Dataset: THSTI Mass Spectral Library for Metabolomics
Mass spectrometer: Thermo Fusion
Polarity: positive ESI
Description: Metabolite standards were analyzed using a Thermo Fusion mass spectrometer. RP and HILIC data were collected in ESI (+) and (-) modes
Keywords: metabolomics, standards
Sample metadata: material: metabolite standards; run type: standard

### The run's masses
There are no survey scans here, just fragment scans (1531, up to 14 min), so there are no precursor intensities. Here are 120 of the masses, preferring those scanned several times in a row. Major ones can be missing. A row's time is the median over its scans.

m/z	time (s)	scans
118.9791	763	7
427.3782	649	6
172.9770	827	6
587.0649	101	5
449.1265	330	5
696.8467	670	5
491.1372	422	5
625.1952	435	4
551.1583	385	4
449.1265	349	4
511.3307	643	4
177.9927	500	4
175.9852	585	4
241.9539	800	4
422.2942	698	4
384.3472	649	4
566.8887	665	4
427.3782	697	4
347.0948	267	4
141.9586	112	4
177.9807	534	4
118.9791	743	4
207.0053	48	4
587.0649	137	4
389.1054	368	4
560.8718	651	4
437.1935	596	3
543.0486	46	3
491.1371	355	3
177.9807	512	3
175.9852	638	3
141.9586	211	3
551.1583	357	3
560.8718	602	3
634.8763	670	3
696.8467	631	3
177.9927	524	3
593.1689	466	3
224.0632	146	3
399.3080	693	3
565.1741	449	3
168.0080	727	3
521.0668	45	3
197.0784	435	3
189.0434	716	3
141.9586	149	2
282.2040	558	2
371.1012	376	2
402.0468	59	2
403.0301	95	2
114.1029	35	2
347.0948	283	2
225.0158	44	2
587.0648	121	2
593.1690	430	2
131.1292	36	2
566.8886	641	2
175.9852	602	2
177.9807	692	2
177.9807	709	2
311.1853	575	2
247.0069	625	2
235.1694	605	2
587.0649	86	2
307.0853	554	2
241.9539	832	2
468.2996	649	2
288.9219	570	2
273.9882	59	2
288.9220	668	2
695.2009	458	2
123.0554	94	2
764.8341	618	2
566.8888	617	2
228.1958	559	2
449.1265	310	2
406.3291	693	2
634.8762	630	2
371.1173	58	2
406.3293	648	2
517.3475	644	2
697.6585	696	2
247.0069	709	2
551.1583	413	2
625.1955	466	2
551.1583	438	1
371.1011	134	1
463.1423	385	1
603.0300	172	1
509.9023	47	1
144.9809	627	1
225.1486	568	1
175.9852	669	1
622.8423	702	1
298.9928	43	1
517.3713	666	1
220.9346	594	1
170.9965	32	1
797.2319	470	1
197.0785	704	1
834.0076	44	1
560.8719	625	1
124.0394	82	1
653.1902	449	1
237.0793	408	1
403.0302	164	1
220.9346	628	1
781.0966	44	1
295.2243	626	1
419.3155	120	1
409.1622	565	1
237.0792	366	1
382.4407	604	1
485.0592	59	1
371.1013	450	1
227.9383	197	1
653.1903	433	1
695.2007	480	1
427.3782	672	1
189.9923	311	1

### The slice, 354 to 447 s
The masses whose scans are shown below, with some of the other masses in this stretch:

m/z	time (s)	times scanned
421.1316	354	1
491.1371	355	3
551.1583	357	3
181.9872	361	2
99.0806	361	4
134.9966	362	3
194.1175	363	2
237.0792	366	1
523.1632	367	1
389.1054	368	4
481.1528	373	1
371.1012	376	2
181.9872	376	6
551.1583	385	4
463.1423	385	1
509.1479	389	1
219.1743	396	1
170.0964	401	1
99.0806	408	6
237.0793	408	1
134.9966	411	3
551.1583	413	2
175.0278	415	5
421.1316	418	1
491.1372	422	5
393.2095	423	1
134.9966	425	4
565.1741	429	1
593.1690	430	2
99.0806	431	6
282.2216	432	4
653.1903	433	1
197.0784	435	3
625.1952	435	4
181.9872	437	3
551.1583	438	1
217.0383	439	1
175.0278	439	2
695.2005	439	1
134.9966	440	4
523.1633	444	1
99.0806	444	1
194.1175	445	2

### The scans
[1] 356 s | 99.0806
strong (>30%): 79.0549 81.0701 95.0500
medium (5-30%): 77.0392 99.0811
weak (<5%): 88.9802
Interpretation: Ion C6H11O+, likely [M+H]+ of C6H10O; structure open.

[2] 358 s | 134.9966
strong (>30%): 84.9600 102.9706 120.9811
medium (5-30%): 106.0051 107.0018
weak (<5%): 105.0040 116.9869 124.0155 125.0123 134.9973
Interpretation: Reads as metal adduct ion.

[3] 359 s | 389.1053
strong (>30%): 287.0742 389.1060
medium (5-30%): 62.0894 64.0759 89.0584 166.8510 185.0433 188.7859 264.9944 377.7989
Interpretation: Ion formula probably C14H22NaO11+. A better scan would help confirm this.
Assigned peaks:
  287.0742 = C10H16NaO8+
  389.1060 = C14H22NaO11+ (precursor)

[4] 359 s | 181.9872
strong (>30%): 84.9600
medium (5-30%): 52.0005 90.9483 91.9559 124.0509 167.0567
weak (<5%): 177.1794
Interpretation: Reads as inorganic or metal-containing ion.

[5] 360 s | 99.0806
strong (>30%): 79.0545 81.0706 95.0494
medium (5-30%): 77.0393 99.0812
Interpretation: Ion C6H11O+, likely [M+H]+ of C6H10O; structure open.

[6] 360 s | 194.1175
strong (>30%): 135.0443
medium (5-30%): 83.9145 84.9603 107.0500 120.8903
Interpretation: Composition C11H16NO2+; not identified further. A better scan would help confirm this.
Assigned peaks:
  107.0500 = C7H7O+
  135.0443 = C8H7O2+

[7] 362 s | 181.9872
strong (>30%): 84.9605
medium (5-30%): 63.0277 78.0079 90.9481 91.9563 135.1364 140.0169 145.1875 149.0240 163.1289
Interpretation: Reads as inorganic or metal-containing ion.

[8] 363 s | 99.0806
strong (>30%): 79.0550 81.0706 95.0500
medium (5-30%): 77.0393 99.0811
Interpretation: Ion C6H11O+, likely [M+H]+ of C6H10O; structure open.

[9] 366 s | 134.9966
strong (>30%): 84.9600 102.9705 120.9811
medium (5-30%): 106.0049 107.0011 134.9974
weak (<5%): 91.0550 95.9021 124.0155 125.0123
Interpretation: Reads as inorganic or metal-containing ion.

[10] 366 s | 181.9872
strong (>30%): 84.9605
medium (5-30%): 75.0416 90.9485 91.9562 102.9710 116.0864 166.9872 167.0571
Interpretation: Reads as inorganic or metal-containing ion.

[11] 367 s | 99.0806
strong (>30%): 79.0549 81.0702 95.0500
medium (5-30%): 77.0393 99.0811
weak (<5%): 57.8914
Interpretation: Ion C6H11O+, likely [M+H]+ of C6H10O; structure open.

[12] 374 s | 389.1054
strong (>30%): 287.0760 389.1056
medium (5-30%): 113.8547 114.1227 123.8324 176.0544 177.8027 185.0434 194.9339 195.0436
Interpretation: Ion formula probably C14H22NaO11+. A better scan would help confirm this.

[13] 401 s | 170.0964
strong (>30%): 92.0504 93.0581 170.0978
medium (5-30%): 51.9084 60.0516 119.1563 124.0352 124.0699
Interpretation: Composition C12H12N+; not identified further.
Assigned peaks:
  92.0504 = C6H6N+
  93.0581 = C6H7N+•
  170.0978 = C12H12N+ (precursor)

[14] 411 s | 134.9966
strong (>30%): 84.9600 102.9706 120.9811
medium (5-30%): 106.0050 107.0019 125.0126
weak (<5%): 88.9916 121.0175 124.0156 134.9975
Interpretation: Reads as metal adduct ion.

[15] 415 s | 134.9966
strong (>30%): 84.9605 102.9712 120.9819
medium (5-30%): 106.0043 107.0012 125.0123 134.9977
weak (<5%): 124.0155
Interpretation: Reads as metal adduct ion.

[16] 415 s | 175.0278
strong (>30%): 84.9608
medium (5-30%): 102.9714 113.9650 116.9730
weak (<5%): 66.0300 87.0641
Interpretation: Reads as inorganic or metal-containing ion.

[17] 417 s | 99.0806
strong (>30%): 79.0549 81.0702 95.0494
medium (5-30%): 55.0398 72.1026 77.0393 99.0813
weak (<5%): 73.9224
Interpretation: Ion C6H11O+, likely [M+H]+ of C6H10O; structure open.

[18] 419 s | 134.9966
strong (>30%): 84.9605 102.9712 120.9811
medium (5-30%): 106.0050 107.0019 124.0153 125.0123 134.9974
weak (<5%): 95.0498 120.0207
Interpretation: Reads as metal adduct ion.

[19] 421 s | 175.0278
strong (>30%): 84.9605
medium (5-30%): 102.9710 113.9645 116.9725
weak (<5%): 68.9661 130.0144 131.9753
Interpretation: Reads as inorganic or metal-containing ion.

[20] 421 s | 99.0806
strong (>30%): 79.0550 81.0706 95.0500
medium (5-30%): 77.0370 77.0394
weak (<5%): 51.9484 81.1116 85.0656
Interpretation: Ion C6H11O+, likely [M+H]+ of C6H10O; structure open.

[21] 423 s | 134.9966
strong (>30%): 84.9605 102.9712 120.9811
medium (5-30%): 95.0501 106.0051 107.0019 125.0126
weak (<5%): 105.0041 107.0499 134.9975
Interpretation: Reads as inorganic or metal-containing ion.

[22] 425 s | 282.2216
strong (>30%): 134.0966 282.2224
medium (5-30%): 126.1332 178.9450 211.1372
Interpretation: Ion C20H28N+, likely [M+H]+ of C20H27N; structure open.
Assigned peaks:
  134.0966 = C9H12N+
  282.2224 = C20H28N+ (precursor)

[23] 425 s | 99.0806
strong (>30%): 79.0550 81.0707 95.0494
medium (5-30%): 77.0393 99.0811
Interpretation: Ion C6H11O+, likely [M+H]+ of C6H10O; structure open.

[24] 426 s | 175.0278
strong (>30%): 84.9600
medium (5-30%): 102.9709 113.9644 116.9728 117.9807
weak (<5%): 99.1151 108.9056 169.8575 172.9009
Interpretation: Reads as inorganic or metal-containing ion.

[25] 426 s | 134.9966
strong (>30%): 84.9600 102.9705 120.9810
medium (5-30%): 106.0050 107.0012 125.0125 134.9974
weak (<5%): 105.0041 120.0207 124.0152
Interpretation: Reads as metal adduct ion.

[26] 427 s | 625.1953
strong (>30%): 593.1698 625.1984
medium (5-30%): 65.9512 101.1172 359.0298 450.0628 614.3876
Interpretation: Ranked ion formulas (unconfirmed): C23H38NaO18+ 0.16. Losses from the precursor: CH4O to 593.1698.

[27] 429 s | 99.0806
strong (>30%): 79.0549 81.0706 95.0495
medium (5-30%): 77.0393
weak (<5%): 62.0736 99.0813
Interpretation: Ion C6H11O+, likely [M+H]+ of C6H10O; structure open.

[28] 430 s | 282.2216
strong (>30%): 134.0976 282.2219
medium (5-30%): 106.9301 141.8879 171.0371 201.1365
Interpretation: Ion formula probably C20H28N+.

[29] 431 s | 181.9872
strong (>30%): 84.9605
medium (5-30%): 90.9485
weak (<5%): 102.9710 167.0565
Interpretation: Reads as inorganic or metal-containing ion. A better scan would help confirm this.

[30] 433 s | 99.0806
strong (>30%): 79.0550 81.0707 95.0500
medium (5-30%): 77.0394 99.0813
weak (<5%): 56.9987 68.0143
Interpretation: Ion C6H11O+, likely [M+H]+ of C6H10O; structure open.

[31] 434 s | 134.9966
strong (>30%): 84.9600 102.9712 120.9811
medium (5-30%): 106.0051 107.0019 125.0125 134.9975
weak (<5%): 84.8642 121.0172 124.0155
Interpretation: Likely calcium adduct ion: CaC2H7O4+.

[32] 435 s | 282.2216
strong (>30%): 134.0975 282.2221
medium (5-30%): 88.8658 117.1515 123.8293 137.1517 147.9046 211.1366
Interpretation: Composition C20H28N+; not identified further. A better scan would help confirm this.

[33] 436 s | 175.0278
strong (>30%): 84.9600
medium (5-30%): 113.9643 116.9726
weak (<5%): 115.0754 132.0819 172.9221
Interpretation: Reads as inorganic or metal-containing ion. A better scan would help confirm this.

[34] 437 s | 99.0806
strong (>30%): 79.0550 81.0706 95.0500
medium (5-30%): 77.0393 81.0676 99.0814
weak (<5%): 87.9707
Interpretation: Ion C6H11O+, likely [M+H]+ of C6H10O; structure open.

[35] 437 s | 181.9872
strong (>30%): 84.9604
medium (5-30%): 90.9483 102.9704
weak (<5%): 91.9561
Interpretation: Reads as inorganic or metal-containing ion. A better scan would help confirm this.

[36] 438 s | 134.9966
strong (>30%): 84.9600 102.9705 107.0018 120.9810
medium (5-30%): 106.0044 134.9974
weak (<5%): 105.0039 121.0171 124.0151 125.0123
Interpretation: Reads as metal adduct ion.

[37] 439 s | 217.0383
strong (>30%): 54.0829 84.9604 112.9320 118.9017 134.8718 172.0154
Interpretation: Reads as inorganic or metal-containing ion.

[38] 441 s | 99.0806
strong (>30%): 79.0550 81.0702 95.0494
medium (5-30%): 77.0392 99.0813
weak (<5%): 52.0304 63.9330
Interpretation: Ion C6H11O+, likely [M+H]+ of C6H10O; structure open.

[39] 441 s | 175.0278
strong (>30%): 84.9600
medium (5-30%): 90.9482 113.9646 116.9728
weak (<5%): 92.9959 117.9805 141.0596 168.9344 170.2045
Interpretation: Reads as inorganic or metal-containing ion. A better scan would help confirm this.

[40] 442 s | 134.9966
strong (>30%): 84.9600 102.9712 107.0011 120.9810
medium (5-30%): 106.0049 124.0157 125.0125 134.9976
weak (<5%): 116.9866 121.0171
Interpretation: Likely calcium adduct ion: CaC2H7O4+.

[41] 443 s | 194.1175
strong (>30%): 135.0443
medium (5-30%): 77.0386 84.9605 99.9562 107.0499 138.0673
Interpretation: Composition C11H16NO2+; not identified further.
Assigned peaks:
  77.0386 = C6H5+
  107.0499 = C7H7O+
  135.0443 = C8H7O2+
  138.0673 = C8H10O2+•

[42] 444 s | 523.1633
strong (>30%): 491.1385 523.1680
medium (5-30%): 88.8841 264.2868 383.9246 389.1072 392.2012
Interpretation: Ranked ion formulas (unconfirmed): C19H32NaO15+ 0.14.

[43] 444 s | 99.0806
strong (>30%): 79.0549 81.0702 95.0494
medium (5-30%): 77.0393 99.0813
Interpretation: Ion C6H11O+, likely [M+H]+ of C6H10O; structure open.

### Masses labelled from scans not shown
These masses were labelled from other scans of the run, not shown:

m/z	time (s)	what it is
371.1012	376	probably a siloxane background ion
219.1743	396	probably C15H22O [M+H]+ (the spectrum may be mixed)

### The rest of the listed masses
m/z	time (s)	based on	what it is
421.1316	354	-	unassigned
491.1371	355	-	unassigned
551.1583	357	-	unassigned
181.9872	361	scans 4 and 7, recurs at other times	probably an inorganic or metal-containing ion (perhaps background, or a peak's tail)
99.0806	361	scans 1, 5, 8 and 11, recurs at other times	probably C6H10O [M+H]+ (perhaps background, or a peak's tail)
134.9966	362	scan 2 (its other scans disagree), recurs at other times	probably a metal adduct ion (perhaps background, or a peak's tail)
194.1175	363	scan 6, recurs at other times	probably C11H16NO2+ (perhaps background, or a peak's tail)
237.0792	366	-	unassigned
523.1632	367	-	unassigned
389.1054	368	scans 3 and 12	tentatively C14H22NaO11+
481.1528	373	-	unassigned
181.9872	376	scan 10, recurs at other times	probably an inorganic or metal-containing ion (perhaps background, or a peak's tail)
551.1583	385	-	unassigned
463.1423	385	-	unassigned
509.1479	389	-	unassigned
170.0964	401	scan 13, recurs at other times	C12H12N+ (perhaps background, or a peak's tail)
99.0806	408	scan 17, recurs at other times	probably C6H10O [M+H]+ (perhaps background, or a peak's tail)
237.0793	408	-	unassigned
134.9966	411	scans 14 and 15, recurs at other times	probably a metal adduct ion (perhaps background, or a peak's tail)
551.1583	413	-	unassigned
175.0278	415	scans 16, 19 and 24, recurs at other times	probably an inorganic or metal-containing ion (perhaps background, or a peak's tail)
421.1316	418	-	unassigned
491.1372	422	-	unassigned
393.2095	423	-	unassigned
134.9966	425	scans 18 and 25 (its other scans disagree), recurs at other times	probably a metal adduct ion (perhaps background, or a peak's tail)
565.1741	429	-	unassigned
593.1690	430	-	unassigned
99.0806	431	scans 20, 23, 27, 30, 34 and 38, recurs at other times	probably C6H10O [M+H]+ (perhaps background, or a peak's tail)
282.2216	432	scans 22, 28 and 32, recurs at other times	probably C20H27N [M+H]+ (perhaps background, or a peak's tail)
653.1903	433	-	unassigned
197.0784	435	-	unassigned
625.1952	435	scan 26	unassigned
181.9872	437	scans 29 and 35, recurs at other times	probably an inorganic or metal-containing ion (perhaps background, or a peak's tail)
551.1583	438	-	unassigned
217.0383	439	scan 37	probably an inorganic or metal-containing ion
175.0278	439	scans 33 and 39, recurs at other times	probably an inorganic or metal-containing ion (perhaps background, or a peak's tail)
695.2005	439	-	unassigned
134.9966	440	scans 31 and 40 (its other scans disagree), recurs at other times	probably a calcium adduct ion (perhaps background, or a peak's tail)
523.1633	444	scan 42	unassigned
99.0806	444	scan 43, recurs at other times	probably C6H10O [M+H]+ (perhaps background, or a peak's tail)
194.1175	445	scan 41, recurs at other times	C11H16NO2+ (perhaps background, or a peak's tail)